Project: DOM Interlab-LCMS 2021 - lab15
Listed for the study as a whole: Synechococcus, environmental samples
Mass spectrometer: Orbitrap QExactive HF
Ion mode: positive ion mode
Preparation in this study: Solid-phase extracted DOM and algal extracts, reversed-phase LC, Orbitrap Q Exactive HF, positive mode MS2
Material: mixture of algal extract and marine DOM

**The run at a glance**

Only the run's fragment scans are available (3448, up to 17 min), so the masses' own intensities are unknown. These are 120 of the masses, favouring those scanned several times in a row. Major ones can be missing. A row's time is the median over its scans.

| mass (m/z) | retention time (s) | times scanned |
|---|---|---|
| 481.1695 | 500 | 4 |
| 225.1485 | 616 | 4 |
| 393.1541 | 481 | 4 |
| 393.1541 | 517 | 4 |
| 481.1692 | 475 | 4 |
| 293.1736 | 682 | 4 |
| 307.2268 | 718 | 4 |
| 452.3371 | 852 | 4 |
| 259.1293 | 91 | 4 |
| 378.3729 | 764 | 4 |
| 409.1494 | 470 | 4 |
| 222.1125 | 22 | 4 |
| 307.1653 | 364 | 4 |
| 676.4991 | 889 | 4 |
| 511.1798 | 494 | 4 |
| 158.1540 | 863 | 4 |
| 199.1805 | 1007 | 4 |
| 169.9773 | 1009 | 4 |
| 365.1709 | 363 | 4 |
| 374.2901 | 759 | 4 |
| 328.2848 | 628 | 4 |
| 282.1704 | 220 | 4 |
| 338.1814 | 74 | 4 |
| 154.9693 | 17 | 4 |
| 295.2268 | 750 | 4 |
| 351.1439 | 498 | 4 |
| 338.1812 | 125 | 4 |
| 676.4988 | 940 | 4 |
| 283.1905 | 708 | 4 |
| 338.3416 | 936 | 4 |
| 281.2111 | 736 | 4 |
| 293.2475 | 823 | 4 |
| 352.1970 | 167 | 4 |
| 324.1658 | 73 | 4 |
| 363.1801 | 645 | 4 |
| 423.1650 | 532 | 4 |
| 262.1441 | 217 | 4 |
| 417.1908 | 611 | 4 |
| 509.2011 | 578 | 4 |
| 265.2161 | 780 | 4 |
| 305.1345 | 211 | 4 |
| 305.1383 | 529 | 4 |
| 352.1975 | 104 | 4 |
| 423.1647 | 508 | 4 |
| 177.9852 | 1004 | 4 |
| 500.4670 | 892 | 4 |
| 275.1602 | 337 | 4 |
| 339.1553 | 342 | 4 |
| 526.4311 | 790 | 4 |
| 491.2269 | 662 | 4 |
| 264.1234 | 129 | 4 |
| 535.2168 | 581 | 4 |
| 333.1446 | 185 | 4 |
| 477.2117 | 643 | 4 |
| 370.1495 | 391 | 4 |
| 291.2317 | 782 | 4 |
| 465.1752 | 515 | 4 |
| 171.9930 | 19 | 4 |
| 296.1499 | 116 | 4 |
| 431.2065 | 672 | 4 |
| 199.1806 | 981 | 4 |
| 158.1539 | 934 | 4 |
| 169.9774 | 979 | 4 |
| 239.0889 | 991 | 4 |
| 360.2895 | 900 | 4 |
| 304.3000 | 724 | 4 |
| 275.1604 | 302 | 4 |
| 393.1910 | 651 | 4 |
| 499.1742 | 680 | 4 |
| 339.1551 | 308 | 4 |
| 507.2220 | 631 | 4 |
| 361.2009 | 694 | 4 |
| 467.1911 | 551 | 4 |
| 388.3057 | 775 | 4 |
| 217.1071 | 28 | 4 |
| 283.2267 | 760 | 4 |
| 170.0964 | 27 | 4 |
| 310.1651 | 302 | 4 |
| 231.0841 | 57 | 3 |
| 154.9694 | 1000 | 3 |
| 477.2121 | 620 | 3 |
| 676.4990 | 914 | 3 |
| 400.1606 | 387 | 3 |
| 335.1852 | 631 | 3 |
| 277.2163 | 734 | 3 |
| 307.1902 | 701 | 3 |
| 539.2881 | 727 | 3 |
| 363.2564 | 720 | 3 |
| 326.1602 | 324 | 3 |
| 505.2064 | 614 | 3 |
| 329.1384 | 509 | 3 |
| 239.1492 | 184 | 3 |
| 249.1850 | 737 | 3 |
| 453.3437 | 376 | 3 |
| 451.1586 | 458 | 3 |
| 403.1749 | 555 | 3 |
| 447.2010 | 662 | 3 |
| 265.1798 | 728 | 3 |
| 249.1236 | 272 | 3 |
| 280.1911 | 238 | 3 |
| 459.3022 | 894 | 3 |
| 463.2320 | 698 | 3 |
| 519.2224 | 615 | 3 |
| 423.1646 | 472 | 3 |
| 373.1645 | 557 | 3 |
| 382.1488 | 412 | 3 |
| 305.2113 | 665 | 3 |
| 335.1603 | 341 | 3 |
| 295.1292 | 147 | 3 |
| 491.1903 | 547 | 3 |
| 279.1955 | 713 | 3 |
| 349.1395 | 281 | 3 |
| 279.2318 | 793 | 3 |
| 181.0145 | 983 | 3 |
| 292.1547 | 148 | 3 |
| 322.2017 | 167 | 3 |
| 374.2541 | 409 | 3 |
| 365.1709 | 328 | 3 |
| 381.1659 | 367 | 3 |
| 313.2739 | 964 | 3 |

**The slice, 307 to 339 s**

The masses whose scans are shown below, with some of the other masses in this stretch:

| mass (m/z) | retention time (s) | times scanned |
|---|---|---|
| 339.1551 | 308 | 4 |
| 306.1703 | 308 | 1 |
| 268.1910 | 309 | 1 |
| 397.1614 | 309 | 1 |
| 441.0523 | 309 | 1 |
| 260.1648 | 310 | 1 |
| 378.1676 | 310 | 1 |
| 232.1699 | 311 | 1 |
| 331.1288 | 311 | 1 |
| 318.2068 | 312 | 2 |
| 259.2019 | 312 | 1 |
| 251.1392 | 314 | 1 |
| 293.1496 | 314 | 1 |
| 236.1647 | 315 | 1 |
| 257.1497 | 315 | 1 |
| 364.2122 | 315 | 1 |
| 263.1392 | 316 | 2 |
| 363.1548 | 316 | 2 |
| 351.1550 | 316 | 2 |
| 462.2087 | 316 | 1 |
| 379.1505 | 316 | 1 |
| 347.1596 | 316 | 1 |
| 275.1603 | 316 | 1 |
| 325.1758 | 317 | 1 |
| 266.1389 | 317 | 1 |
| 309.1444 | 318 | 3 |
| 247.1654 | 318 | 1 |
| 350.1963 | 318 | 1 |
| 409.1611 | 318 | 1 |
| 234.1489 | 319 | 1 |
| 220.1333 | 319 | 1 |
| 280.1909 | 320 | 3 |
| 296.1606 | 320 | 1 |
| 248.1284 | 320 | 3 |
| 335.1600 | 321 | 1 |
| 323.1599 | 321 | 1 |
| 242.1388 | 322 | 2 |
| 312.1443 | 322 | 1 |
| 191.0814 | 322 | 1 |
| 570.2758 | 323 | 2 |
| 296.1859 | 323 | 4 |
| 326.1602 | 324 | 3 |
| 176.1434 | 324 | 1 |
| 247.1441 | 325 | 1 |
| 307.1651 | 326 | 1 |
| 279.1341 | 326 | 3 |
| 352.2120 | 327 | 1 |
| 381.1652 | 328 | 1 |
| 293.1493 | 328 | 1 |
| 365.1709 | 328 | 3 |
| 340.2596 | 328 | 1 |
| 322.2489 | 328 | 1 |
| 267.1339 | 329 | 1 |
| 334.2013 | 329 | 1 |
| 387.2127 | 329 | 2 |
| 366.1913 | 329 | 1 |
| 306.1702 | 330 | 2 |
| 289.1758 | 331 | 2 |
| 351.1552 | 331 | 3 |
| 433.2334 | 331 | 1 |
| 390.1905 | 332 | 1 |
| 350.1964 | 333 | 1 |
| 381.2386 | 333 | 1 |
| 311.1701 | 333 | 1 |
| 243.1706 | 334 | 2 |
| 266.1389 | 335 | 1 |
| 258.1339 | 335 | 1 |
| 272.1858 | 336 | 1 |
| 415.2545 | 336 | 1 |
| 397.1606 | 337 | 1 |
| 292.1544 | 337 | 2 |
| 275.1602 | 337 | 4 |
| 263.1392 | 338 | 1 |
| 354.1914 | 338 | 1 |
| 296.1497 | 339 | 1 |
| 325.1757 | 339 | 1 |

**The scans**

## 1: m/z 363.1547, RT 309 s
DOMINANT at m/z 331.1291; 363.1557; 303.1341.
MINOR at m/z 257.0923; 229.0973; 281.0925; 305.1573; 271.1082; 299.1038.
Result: C18H23N2O6+; most likely C18H22N2O6 as [M+H]+. No structure assigned. Confidence 0.98.
Annotated peaks: m/z 363.1557 C18H23N2O6+ precursor | m/z 331.1291 C17H19N2O5+ (CH4O lost) | m/z 303.1341 C16H19N2O4+ (C2H4O2 lost)

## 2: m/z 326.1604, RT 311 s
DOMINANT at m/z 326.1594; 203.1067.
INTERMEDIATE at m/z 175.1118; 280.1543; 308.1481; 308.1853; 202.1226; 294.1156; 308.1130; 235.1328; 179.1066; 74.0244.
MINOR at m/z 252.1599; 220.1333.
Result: C16H24NO6+; most likely C16H23NO6 as [M+H]+. No structure assigned. Confidence 0.92.
Annotated peaks: m/z 326.1594 C16H24NO6+ precursor | m/z 280.1543 C15H22NO4+ (CH2O2 lost) | m/z 252.1599 C14H22NO3+ (C2H2O3 lost) | m/z 235.1328 C14H19O3+ (C2H5NO3 lost) | m/z 220.1333 C13H18NO2+ | m/z 203.1067 C13H15O2+ | m/z 202.1226 C13H16NO+ | m/z 179.1066 C11H15O2+ | m/z 175.1118 C12H15O+ | m/z 74.0244 C2H4NO2+

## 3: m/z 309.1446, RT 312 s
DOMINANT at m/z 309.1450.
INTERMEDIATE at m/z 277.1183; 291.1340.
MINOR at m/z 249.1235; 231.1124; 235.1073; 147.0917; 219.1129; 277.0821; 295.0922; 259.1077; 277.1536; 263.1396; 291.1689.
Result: Ion formula C15H21N2O5+; adduct and structure open. Confidence 0.99.
Annotated peaks: m/z 309.1450 C15H21N2O5+ precursor | m/z 291.1340 C15H19N2O4+ (H2O lost) | m/z 277.1183 C14H17N2O4+ (CH4O lost) | m/z 263.1396 C14H19N2O3+ (CH2O2 lost) | m/z 259.1077 C14H15N2O3+ | m/z 249.1235 C13H17N2O3+ (C2H4O2 lost) | m/z 235.1073 C12H15N2O3+ (C3H6O2 lost) | m/z 231.1124 C13H15N2O2+ (C2H6O3 lost) | m/z 219.1129 C12H15N2O2+ (C3H6O3 lost) | m/z 147.0917 C9H11N2+

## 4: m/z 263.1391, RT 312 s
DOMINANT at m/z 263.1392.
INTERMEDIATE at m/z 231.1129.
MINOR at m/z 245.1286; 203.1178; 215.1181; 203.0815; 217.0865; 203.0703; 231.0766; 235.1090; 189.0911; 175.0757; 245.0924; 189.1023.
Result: Ion formula C14H19N2O3+; adduct and structure open. Confidence 1.00.
Annotated peaks: m/z 263.1392 C14H19N2O3+ precursor | m/z 245.1286 C14H17N2O2+ (H2O lost) | m/z 235.1090 C12H15N2O3+ (C2H4 lost) | m/z 231.1129 C13H15N2O2+ (CH4O lost) | m/z 217.0865 C13H13O3+ (CH6N2 lost) | m/z 215.1181 C13H15N2O+ (CH4O2 lost) | m/z 203.1178 C12H15N2O+ (C2H4O2 lost) | m/z 203.0815 C11H11N2O2+ (C3H8O lost) | m/z 203.0703 C12H11O3+ (C2H8N2 lost) | m/z 189.1023 C11H13N2O+ (C3H6O2 lost) | m/z 189.0911 C12H13O2+ (C2H6N2O lost) | m/z 175.0757 C11H11O2+ (C3H8N2O lost)

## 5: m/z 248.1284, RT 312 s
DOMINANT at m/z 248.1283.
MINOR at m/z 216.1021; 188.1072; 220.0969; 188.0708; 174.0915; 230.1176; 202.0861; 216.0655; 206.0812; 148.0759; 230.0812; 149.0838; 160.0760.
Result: Ion formula C14H18NO3+; adduct and structure open. Confidence 0.99.
Annotated peaks: m/z 248.1283 C14H18NO3+ precursor | m/z 230.1176 C14H16NO2+ (H2O lost) | m/z 220.0969 C12H14NO3+ (C2H4 lost) | m/z 216.1021 C13H14NO2+ (CH4O lost) | m/z 206.0812 C11H12NO3+ (C3H6 lost) | m/z 202.0861 C12H12NO2+ (C2H6O lost) | m/z 188.1072 C12H14NO+ (C2H4O2 lost) | m/z 188.0708 C11H10NO2+ (C3H8O lost) | m/z 174.0915 C11H12NO+ (C3H6O2 lost) | m/z 160.0760 C10H10NO+ (C4H8O2 lost) | m/z 149.0838 C9H11NO+• | m/z 148.0759 C9H10NO+

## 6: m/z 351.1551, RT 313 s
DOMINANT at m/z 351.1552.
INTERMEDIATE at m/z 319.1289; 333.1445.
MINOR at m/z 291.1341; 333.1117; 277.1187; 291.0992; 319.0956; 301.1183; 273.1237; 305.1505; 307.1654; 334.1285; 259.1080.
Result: Ion formula probably C17H23N2O6+. Confidence 0.75.
Annotated peaks: m/z 351.1552 C17H23N2O6+ precursor | m/z 334.1285 C17H20NO6+ (NH3 lost) | m/z 333.1445 C17H21N2O5+ (H2O lost) | m/z 319.1289 C16H19N2O5+ (CH4O lost) | m/z 307.1654 C16H23N2O4+ (CO2 lost) | m/z 305.1505 C16H21N2O4+ (CH2O2 lost) | m/z 301.1183 C16H17N2O4+ | m/z 291.1341 C15H19N2O4+ (C2H4O2 lost) | m/z 291.0992 C14H15N2O5+ (C3H8O lost) | m/z 277.1187 C14H17N2O4+ (C3H6O2 lost) | m/z 273.1237 C15H17N2O3+ (C2H6O3 lost) | m/z 259.1080 C14H15N2O3+ (C3H8O3 lost)

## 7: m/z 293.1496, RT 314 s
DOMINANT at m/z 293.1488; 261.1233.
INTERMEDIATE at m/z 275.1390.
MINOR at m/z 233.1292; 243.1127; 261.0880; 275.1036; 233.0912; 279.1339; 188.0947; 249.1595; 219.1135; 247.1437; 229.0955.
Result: Ion formula C15H21N2O4+; adduct and structure open. Confidence 0.97.
Annotated peaks: m/z 293.1488 C15H21N2O4+ precursor | m/z 279.1339 C14H19N2O4+ (CH2 lost) | m/z 275.1390 C15H19N2O3+ (H2O lost) | m/z 261.1233 C14H17N2O3+ (CH4O lost) | m/z 249.1595 C14H21N2O2+ (CO2 lost) | m/z 247.1437 C14H19N2O2+ (CH2O2 lost) | m/z 243.1127 C14H15N2O2+ | m/z 233.1292 C13H17N2O2+ (C2H4O2 lost) | m/z 219.1135 C12H15N2O2+ (C3H6O2 lost)

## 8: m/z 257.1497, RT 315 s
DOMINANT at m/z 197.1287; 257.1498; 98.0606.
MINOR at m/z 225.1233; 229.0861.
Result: Ion formula C12H21N2O4+; adduct and structure open. Confidence 0.98. Class: Carboxylic acids and derivatives.
Annotated peaks: m/z 257.1498 C12H21N2O4+ precursor | m/z 225.1233 C11H17N2O3+ (CH4O lost) | m/z 197.1287 C10H17N2O2+ (C2H4O2 lost) | m/z 98.0606 C5H8NO+

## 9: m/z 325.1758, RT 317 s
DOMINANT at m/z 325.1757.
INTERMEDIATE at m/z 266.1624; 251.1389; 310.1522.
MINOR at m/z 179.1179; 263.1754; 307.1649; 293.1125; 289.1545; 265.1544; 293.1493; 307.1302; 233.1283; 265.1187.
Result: C16H25N2O5+; most likely C16H24N2O5 as [M+H]+. No structure assigned. Confidence 0.83.
Annotated peaks: m/z 325.1757 C16H25N2O5+ precursor | m/z 310.1522 C15H22N2O5+• | m/z 307.1649 C16H23N2O4+ (H2O lost) | m/z 293.1493 C15H21N2O4+ (CH4O lost) | m/z 289.1545 C16H21N2O3+ (2 H2O lost) | m/z 266.1624 C14H22N2O3+• | m/z 265.1544 C14H21N2O3+ (C2H4O2 lost) | m/z 265.1187 C13H17N2O4+ (C3H8O lost) | m/z 263.1754 C15H23N2O2+ (CH2O3 lost) | m/z 251.1389 C13H19N2O3+ (C3H6O2 lost) | m/z 233.1283 C13H17N2O2+ (C3H8O3 lost) | m/z 179.1179 C10H15N2O+
Candidates for C16H24N2O5 [M+H]+, with the chance of each: COC1=C(NC2=CCCCC2)CC(O)(CO)CC1=NCC(=O)O (in silico), p=0.15 | not listed, p=0.85

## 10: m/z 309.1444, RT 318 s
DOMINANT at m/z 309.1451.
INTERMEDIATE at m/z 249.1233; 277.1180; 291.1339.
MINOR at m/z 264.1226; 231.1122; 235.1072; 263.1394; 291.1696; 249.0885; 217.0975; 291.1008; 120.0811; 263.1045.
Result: C15H21N2O5+; most likely C15H20N2O5 as [M+H]+. No structure assigned. Confidence 0.83.
Annotated peaks: m/z 309.1451 C15H21N2O5+ precursor | m/z 291.1339 C15H19N2O4+ (H2O lost) | m/z 277.1180 C14H17N2O4+ (CH4O lost) | m/z 264.1226 C14H18NO4+ (CH3NO lost) | m/z 263.1394 C14H19N2O3+ (CH2O2 lost) | m/z 249.1233 C13H17N2O3+ (C2H4O2 lost) | m/z 249.0885 C12H13N2O4+ (C3H8O lost) | m/z 235.1072 C12H15N2O3+ (C3H6O2 lost) | m/z 217.0975 C12H13N2O2+ (C3H8O3 lost) | m/z 120.0811 C8H10N+

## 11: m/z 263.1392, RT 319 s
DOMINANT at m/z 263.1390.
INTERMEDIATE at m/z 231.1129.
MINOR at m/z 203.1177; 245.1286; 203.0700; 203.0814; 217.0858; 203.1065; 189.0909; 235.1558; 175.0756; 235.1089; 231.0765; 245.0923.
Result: Ion formula C14H19N2O3+; adduct and structure open. Confidence 0.99.
Annotated peaks: m/z 263.1390 C14H19N2O3+ precursor | m/z 245.1286 C14H17N2O2+ (H2O lost) | m/z 235.1089 C12H15N2O3+ (C2H4 lost) | m/z 231.1129 C13H15N2O2+ (CH4O lost) | m/z 217.0858 C13H13O3+ (CH6N2 lost) | m/z 203.1177 C12H15N2O+ (C2H4O2 lost) | m/z 203.1065 C13H15O2+ (CH4N2O lost) | m/z 203.0814 C11H11N2O2+ (C3H8O lost) | m/z 203.0700 C12H11O3+ (C2H8N2 lost) | m/z 189.0909 C12H13O2+ (C2H6N2O lost) | m/z 175.0756 C11H11O2+ (C3H8N2O lost)

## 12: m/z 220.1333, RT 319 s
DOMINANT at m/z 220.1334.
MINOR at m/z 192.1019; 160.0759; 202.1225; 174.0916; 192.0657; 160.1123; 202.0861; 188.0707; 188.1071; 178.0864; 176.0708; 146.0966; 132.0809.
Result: Ion formula C13H18NO2+; adduct and structure open. Confidence 0.98.
Annotated peaks: m/z 220.1334 C13H18NO2+ precursor | m/z 202.1225 C13H16NO+ (H2O lost) | m/z 192.1019 C11H14NO2+ (C2H4 lost) | m/z 188.1071 C12H14NO+ (CH4O lost) | m/z 178.0864 C10H12NO2+ (C3H6 lost) | m/z 176.0708 C10H10NO2+ (C3H8 lost) | m/z 174.0916 C11H12NO+ (C2H6O lost) | m/z 160.1123 C11H14N+ (C2H4O2 lost) | m/z 160.0759 C10H10NO+ (C3H8O lost) | m/z 146.0966 C10H12N+ (C3H6O2 lost) | m/z 132.0809 C9H10N+ (C4H8O2 lost)

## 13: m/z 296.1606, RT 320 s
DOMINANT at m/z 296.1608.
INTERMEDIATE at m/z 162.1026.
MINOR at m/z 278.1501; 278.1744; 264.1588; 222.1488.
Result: Ion formula probably C14H22N3O4+. Confidence 0.54.
Annotated peaks: m/z 296.1608 C14H22N3O4+ precursor | m/z 278.1501 C14H20N3O3+ (H2O lost) | m/z 222.1488 C13H20NO2+ (CH2N2O2 lost) | m/z 162.1026 C9H12N3+

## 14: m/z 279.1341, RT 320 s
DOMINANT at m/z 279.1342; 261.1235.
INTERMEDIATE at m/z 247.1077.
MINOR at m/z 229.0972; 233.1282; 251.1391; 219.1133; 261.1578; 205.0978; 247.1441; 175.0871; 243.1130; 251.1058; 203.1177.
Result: Ion formula probably C14H19N2O4+. Confidence 0.90.
Annotated peaks: m/z 279.1342 C14H19N2O4+ precursor | m/z 261.1235 C14H17N2O3+ (H2O lost) | m/z 251.1391 C13H19N2O3+ (CO lost) | m/z 247.1077 C13H15N2O3+ (CH4O lost) | m/z 233.1282 C13H17N2O2+ (CH2O2 lost) | m/z 229.0972 C13H13N2O2+ | m/z 219.1133 C12H15N2O2+ (C2H4O2 lost) | m/z 205.0978 C11H13N2O2+ (C3H6O2 lost) | m/z 175.0871 C10H11N2O+

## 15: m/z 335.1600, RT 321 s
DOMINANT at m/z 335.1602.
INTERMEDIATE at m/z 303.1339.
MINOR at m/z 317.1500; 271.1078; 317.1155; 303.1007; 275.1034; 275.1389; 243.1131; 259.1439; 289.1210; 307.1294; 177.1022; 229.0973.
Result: Ion formula C17H23N2O5+; adduct and structure open. Confidence 0.98.
Annotated peaks: m/z 335.1602 C17H23N2O5+ precursor | m/z 317.1500 C17H21N2O4+ (H2O lost) | m/z 307.1294 C15H19N2O5+ (C2H4 lost) | m/z 303.1339 C16H19N2O4+ (CH4O lost) | m/z 275.1389 C15H19N2O3+ (C2H4O2 lost) | m/z 275.1034 C14H15N2O4+ (C3H8O lost) | m/z 271.1078 C15H15N2O3+ | m/z 259.1439 C15H19N2O2+ (C2H4O3 lost) | m/z 243.1131 C14H15N2O2+ (C3H8O3 lost) | m/z 229.0973 C13H13N2O2+ | m/z 177.1022 C10H13N2O+

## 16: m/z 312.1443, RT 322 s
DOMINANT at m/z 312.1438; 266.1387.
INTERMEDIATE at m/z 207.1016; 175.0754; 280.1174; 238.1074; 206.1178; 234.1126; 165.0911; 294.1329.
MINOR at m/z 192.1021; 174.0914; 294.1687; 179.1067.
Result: C15H22NO6+; most likely C15H21NO6 as [M+H]+. No structure assigned. Confidence 0.88.
Annotated peaks: m/z 312.1438 C15H22NO6+ precursor | m/z 280.1174 C14H18NO5+ (CH4O lost) | m/z 266.1387 C14H20NO4+ (CH2O2 lost) | m/z 238.1074 C12H16NO4+ (C3H6O2 lost) | m/z 234.1126 C13H16NO3+ (C2H6O3 lost) | m/z 207.1016 C12H15O3+ | m/z 206.1178 C12H16NO2+ | m/z 192.1021 C11H14NO2+ | m/z 179.1067 C11H15O2+ | m/z 175.0754 C11H11O2+ | m/z 174.0914 C11H12NO+ | m/z 165.0911 C10H13O2+
Candidates for C15H21NO6 [M+H]+, with the chance of each: Domoic acid, CC(=CC=CC(C)C(=O)O)C1CNC(C(=O)O)C1CC(=O)O, p=0.21 | not listed, p=0.79

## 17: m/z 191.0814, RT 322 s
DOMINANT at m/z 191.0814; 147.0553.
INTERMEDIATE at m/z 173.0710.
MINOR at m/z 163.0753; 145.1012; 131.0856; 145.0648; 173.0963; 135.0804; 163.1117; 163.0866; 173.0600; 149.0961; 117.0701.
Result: Ion formula C10H11N2O2+; adduct and structure open. Confidence 1.00.
Annotated peaks: m/z 191.0814 C10H11N2O2+ precursor | m/z 173.0710 C10H9N2O+ (H2O lost) | m/z 163.0866 C9H11N2O+ (CO lost) | m/z 147.0553 C8H7N2O+ (C2H4O lost) | m/z 135.0804 C9H11O+ (CN2O lost)

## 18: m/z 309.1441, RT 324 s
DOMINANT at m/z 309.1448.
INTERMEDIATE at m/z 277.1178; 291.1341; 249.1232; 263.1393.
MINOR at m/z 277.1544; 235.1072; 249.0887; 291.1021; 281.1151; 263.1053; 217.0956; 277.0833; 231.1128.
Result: Ion formula C15H21N2O5+; adduct and structure open. Confidence 0.99.
Annotated peaks: m/z 309.1448 C15H21N2O5+ precursor | m/z 291.1341 C15H19N2O4+ (H2O lost) | m/z 277.1178 C14H17N2O4+ (CH4O lost) | m/z 263.1393 C14H19N2O3+ (CH2O2 lost) | m/z 249.1232 C13H17N2O3+ (C2H4O2 lost) | m/z 235.1072 C12H15N2O3+ (C3H6O2 lost) | m/z 231.1128 C13H15N2O2+ (C2H6O3 lost)

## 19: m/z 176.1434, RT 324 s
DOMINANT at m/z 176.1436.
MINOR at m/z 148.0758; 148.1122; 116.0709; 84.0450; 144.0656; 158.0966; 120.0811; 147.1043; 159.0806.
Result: Losses from the precursor: C2H4 to 148.1122, C4H8 to 120.0811. By mass alone: 148.1122 C10H14N+, 120.0811 C8H10N+. Commonly read as 120.0811 (phenylalanine immonium), though other structures fit. No confident formula. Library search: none.

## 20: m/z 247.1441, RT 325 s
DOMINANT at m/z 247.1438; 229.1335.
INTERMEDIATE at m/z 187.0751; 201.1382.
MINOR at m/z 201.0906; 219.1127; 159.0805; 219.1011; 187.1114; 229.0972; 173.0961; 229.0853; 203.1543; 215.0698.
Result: Ion formula C14H19N2O2+; adduct and structure open. Confidence 0.99.
Annotated peaks: m/z 247.1438 C14H19N2O2+ precursor | m/z 229.1335 C14H17N2O+ (H2O lost) | m/z 219.1127 C12H15N2O2+ (C2H4 lost) | m/z 203.1543 C13H19N2+ (CO2 lost) | m/z 201.1382 C13H17N2+ (CH2O2 lost) | m/z 201.0906 C13H13O2+ (CH6N2 lost) | m/z 187.1114 C13H15O+ (CH4N2O lost) | m/z 187.0751 C12H11O2+ (C2H8N2 lost) | m/z 173.0961 C12H13O+ (C2H6N2O lost) | m/z 159.0805 C11H11O+ (C3H8N2O lost)

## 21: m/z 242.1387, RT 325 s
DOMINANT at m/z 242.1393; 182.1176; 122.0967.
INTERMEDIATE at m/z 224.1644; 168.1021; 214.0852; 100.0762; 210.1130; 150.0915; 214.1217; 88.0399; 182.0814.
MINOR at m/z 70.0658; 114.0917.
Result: C12H20NO4+; most likely C12H19NO4 as [M+H]+. No structure assigned. Confidence 0.94.
Annotated peaks: m/z 242.1393 C12H20NO4+ precursor | m/z 210.1130 C11H16NO3+ (CH4O lost) | m/z 182.1176 C10H16NO2+ (C2H4O2 lost) | m/z 182.0814 C9H12NO3+ (C3H8O lost) | m/z 168.1021 C9H14NO2+ (C3H6O2 lost) | m/z 150.0915 C9H12NO+ (C3H8O3 lost) | m/z 122.0967 C8H12N+ | m/z 114.0917 C6H12NO+ | m/z 100.0762 C5H10NO+ | m/z 88.0399 C3H6NO2+ | m/z 70.0658 C4H8N+

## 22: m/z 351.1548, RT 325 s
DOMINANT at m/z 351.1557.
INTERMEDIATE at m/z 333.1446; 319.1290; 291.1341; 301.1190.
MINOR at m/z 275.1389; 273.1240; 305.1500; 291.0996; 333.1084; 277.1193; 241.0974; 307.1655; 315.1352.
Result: Ion formula probably C17H23N2O6+. Confidence 0.75.
Annotated peaks: m/z 351.1557 C17H23N2O6+ precursor | m/z 333.1446 C17H21N2O5+ (H2O lost) | m/z 319.1290 C16H19N2O5+ (CH4O lost) | m/z 315.1352 C17H19N2O4+ (2 H2O lost) | m/z 307.1655 C16H23N2O4+ (CO2 lost) | m/z 305.1500 C16H21N2O4+ (CH2O2 lost) | m/z 301.1190 C16H17N2O4+ | m/z 291.1341 C15H19N2O4+ (C2H4O2 lost) | m/z 277.1193 C14H17N2O4+ (C3H6O2 lost) | m/z 275.1389 C15H19N2O3+ (C2H4O3 lost) | m/z 273.1240 C15H17N2O3+ (C2H6O3 lost) | m/z 241.0974 C14H13N2O2+

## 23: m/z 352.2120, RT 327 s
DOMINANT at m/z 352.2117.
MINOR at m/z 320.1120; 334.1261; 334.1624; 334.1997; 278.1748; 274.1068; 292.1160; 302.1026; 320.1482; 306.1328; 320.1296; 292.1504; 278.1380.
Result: Ion formula probably C19H30NO5+. This ion alone may not settle the call.

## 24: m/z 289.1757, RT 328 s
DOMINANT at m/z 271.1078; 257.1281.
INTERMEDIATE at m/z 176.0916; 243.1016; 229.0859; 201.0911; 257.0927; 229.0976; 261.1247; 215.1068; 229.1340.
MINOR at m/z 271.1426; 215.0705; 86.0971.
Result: Ion formula probably C13H25N2O5+. The call may need more than this one scan.

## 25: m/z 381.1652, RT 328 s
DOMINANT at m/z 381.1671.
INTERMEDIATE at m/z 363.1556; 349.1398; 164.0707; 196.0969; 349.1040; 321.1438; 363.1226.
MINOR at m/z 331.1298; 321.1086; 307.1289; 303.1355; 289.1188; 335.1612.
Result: Ion formula C18H25N2O7+; adduct and structure open. Confidence 0.91.
Annotated peaks: m/z 381.1671 C18H25N2O7+ precursor | m/z 363.1556 C18H23N2O6+ (H2O lost) | m/z 349.1398 C17H21N2O6+ (CH4O lost) | m/z 335.1612 C17H23N2O5+ (CH2O2 lost) | m/z 331.1298 C17H19N2O5+ | m/z 321.1086 C15H17N2O6+ (C3H8O lost) | m/z 307.1289 C15H19N2O5+ (C3H6O2 lost) | m/z 303.1355 C16H19N2O4+ (C2H6O3 lost) | m/z 289.1188 C15H17N2O4+ (C3H8O3 lost) | m/z 196.0969 C10H14NO3+ | m/z 164.0707 C9H10NO2+

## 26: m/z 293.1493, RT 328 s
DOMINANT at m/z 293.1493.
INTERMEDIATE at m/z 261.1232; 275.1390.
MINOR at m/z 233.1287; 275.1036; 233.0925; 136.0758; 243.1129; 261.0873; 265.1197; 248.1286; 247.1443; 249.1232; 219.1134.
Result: C15H21N2O4+; most likely C15H20N2O4 as [M+H]+. No structure assigned. Confidence 0.85.
Annotated peaks: m/z 293.1493 C15H21N2O4+ precursor | m/z 275.1390 C15H19N2O3+ (H2O lost) | m/z 265.1197 C13H17N2O4+ (C2H4 lost) | m/z 261.1232 C14H17N2O3+ (CH4O lost) | m/z 249.1232 C13H17N2O3+ (C2H4O lost) | m/z 248.1286 C14H18NO3+ (CH3NO lost) | m/z 247.1443 C14H19N2O2+ (CH2O2 lost) | m/z 243.1129 C14H15N2O2+ | m/z 233.1287 C13H17N2O2+ (C2H4O2 lost) | m/z 233.0925 C12H13N2O3+ (C3H8O lost) | m/z 219.1134 C12H15N2O2+ (C3H6O2 lost) | m/z 136.0758 C8H10NO+

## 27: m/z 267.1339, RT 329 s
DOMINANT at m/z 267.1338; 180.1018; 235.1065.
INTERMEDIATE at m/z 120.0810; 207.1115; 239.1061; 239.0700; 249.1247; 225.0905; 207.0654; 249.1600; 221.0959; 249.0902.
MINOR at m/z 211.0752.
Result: C13H19N2O4+; most likely C13H18N2O4 as [M+H]+. No structure assigned.

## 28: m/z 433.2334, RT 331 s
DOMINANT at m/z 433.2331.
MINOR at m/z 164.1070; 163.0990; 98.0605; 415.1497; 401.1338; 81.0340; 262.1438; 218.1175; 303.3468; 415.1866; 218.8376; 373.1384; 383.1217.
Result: Ranked ion formulas (unconfirmed): C23H33N2O6+ 0.56. Top candidate: [M+H]+ of C23H32N2O6. Assuming C23H33N2O6+: peaks explained: 262.1438 C15H20NO3+, 218.1175 C13H16NO2+, 164.1070 C10H14NO+, 98.0605 C5H8NO+, 81.0340 C5H5O+. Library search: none.

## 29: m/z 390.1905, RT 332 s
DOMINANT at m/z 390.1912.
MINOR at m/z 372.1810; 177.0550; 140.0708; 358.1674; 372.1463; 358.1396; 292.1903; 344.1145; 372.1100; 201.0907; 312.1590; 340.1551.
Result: Ion formula probably C21H28NO6+. Confidence 0.72.
Annotated peaks: m/z 390.1912 C21H28NO6+ precursor | m/z 372.1810 C21H26NO5+ (H2O lost) | m/z 340.1551 C20H22NO4+ | m/z 312.1590 C19H22NO3+ (C2H6O3 lost) | m/z 292.1903 C17H26NO3+ (C4H2O3 lost) | m/z 201.0907 C13H13O2+ | m/z 177.0550 C10H9O3+ | m/z 140.0708 C7H10NO2+
Candidates for C21H27NO6 [M+H]+, with the chance of each: COC(=O)C1CC(N)C(=O)C2C1(C)CCC1C(=O)OC(c3ccoc3)CC12C, p=0.14 | COC1=C(OC)C(=O)C2(O)C3Cc4cc(OC)c(OC)cc4C2(CCN3C)C1, p=0.10 | not listed, p=0.76

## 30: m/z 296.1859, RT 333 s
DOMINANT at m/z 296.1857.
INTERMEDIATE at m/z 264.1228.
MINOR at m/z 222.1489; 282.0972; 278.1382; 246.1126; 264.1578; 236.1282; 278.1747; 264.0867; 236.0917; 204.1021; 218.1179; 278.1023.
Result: No confident formula. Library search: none.

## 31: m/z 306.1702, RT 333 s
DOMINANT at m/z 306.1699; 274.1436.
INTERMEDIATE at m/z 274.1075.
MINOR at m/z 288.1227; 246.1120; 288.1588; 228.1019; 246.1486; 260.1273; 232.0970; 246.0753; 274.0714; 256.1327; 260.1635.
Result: Ion formula probably C17H24NO4+. This scan alone may not settle the call. Confidence 0.89.
Annotated peaks: m/z 306.1699 C17H24NO4+ precursor | m/z 274.1436 C16H20NO3+ (CH4O lost) | m/z 256.1327 C16H18NO2+ | m/z 246.1486 C15H20NO2+ (C2H4O2 lost) | m/z 246.1120 C14H16NO3+ (C3H8O lost) | m/z 232.0970 C13H14NO3+ (C4H10O lost) | m/z 228.1019 C14H14NO2+

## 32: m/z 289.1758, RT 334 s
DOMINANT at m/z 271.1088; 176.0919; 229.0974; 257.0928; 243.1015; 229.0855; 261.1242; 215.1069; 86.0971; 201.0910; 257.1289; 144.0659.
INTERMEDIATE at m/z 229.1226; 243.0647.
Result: Ion formula probably C13H25N2O5+. The call may need more than this one scan.

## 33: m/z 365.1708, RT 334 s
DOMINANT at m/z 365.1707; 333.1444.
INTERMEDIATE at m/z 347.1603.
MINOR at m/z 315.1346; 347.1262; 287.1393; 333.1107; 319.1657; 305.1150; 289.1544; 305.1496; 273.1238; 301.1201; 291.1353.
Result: Ion formula C18H25N2O6+; adduct and structure open. Confidence 0.98.
Annotated peaks: m/z 365.1707 C18H25N2O6+ precursor | m/z 347.1603 C18H23N2O5+ (H2O lost) | m/z 333.1444 C17H21N2O5+ (CH4O lost) | m/z 319.1657 C17H23N2O4+ (CH2O2 lost) | m/z 315.1346 C17H19N2O4+ | m/z 305.1496 C16H21N2O4+ (C2H4O2 lost) | m/z 305.1150 C15H17N2O5+ (C3H8O lost) | m/z 301.1201 C16H17N2O4+ | m/z 291.1353 C15H19N2O4+ (C3H6O2 lost) | m/z 289.1544 C16H21N2O3+ (C2H4O3 lost) | m/z 287.1393 C16H19N2O3+ (C2H6O3 lost) | m/z 273.1238 C15H17N2O3+ (C3H8O3 lost)

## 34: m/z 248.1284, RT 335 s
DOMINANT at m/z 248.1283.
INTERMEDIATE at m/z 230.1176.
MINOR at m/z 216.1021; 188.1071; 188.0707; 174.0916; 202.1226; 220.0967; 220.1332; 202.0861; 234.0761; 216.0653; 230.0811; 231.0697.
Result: Ion formula C14H18NO3+; adduct and structure open. Confidence 0.99.
Annotated peaks: m/z 248.1283 C14H18NO3+ precursor | m/z 230.1176 C14H16NO2+ (H2O lost) | m/z 220.1332 C13H18NO2+ (CO lost) | m/z 220.0967 C12H14NO3+ (C2H4 lost) | m/z 216.1021 C13H14NO2+ (CH4O lost) | m/z 202.1226 C13H16NO+ (CH2O2 lost) | m/z 202.0861 C12H12NO2+ (C2H6O lost) | m/z 188.1071 C12H14NO+ (C2H4O2 lost) | m/z 188.0707 C11H10NO2+ (C3H8O lost) | m/z 174.0916 C11H12NO+ (C3H6O2 lost)

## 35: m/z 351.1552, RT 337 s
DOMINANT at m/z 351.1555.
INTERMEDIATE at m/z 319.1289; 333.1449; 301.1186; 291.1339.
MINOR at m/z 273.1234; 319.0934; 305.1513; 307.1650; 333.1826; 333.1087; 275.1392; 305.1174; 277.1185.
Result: Ion formula probably C17H23N2O6+. Confidence 0.75.
Annotated peaks: m/z 351.1555 C17H23N2O6+ precursor | m/z 333.1449 C17H21N2O5+ (H2O lost) | m/z 319.1289 C16H19N2O5+ (CH4O lost) | m/z 307.1650 C16H23N2O4+ (CO2 lost) | m/z 305.1513 C16H21N2O4+ (CH2O2 lost) | m/z 301.1186 C16H17N2O4+ | m/z 291.1339 C15H19N2O4+ (C2H4O2 lost) | m/z 277.1185 C14H17N2O4+ (C3H6O2 lost) | m/z 275.1392 C15H19N2O3+ (C2H4O3 lost) | m/z 273.1234 C15H17N2O3+ (C2H6O3 lost)

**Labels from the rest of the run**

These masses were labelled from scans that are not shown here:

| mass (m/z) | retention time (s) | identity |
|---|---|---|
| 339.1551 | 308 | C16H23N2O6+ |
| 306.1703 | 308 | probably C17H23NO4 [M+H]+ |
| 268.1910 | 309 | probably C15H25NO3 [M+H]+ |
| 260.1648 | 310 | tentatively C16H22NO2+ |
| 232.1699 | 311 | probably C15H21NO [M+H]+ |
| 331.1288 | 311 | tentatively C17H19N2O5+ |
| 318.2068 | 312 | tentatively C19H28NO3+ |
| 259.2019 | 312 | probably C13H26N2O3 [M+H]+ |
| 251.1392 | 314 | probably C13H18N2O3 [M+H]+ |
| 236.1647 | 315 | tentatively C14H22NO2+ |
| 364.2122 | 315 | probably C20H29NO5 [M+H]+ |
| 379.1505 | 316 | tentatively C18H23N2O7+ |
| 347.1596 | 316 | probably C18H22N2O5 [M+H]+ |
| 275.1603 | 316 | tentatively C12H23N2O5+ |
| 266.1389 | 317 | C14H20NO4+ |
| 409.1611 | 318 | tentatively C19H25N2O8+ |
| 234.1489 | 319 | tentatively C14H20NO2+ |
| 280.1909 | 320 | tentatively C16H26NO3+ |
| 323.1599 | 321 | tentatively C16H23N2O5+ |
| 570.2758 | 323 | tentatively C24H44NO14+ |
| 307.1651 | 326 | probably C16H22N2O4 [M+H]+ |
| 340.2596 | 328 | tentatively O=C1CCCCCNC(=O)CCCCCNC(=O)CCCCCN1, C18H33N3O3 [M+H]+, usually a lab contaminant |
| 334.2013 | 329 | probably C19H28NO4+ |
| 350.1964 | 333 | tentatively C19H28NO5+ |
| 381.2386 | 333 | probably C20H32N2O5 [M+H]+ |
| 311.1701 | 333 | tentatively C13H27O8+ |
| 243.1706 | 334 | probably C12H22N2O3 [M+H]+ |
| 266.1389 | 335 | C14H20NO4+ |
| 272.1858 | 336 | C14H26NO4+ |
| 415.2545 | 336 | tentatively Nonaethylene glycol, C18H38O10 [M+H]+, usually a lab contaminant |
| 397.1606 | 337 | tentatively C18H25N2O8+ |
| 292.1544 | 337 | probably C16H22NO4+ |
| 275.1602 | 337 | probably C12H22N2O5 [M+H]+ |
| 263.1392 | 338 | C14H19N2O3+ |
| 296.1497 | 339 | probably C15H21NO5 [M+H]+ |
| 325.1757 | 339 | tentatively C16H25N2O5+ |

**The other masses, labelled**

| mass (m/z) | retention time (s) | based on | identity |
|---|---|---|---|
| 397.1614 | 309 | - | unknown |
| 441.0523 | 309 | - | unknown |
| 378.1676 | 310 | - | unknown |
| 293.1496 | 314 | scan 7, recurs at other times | C15H21N2O4+ (perhaps background, or a peak's tail) |
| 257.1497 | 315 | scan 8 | C12H21N2O4+ |
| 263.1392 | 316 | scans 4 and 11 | C14H19N2O3+ |
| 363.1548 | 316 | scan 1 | probably C18H22N2O6 [M+H]+ |
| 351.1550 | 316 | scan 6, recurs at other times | tentatively C17H23N2O6+ (perhaps background, or a peak's tail) |
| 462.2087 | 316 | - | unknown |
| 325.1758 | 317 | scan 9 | probably C16H24N2O5 [M+H]+ |
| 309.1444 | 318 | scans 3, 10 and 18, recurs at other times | probably C15H20N2O5 [M+H]+ (perhaps background, or a peak's tail) |
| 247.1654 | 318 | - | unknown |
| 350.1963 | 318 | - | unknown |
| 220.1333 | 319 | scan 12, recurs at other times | C13H18NO2+ (perhaps background, or a peak's tail) |
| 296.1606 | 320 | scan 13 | tentatively C14H22N3O4+ |
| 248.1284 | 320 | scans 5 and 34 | C14H18NO3+ |
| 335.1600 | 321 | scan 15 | C17H23N2O5+ |
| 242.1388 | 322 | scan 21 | probably C12H19NO4 [M+H]+ |
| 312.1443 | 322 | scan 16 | probably C15H21NO6 [M+H]+ |
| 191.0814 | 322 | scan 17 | C10H11N2O2+ |
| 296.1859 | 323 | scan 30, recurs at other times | unknown (perhaps background, or a peak's tail) |
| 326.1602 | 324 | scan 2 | probably C16H23NO6 [M+H]+ |
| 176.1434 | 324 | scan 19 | unknown |
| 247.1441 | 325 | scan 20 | C14H19N2O2+ |
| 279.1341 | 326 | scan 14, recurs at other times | tentatively C14H19N2O4+ (perhaps background, or a peak's tail) |
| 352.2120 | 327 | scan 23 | tentatively C19H30NO5+ |
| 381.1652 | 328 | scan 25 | C18H25N2O7+ |
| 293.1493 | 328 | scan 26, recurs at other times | probably C15H20N2O4 [M+H]+ (perhaps background, or a peak's tail) |
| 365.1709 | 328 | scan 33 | C18H25N2O6+ |
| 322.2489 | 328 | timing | probably [M+H-H2O]+ of the molecule that gives 340.2596 (tentatively O=C1CCCCCNC(=O)CCCCCNC(=O)CCCCCN1), usually a lab contaminant |
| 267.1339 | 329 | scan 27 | probably C13H18N2O4 [M+H]+ |
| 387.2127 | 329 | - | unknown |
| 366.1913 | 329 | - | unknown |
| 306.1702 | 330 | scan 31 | tentatively C17H24NO4+ |
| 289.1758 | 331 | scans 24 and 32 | tentatively C13H25N2O5+ |
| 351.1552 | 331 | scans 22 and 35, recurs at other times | tentatively C17H23N2O6+ (perhaps background, or a peak's tail) |
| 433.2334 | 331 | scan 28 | unknown |
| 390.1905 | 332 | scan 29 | tentatively C21H28NO6+ |
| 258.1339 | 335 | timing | probably [M+H-NH3]+ of the molecule that gives 275.1602 (C12H22N2O5) |
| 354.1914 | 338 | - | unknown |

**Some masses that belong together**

- At 328 s, 2 masses probably come from one molecule, tentatively O=C1CCCCCNC(=O)CCCCCNC(=O)CCCCCN1 (C18H33N3O3), usually a lab contaminant: 340.2596 [M+H]+ and 322.2489 [M+H-H2O]+.
- At 337 s, 2 masses probably come from one molecule, C12H22N2O5: 275.1602 [M+H]+ and 258.1339 [M+H-NH3]+.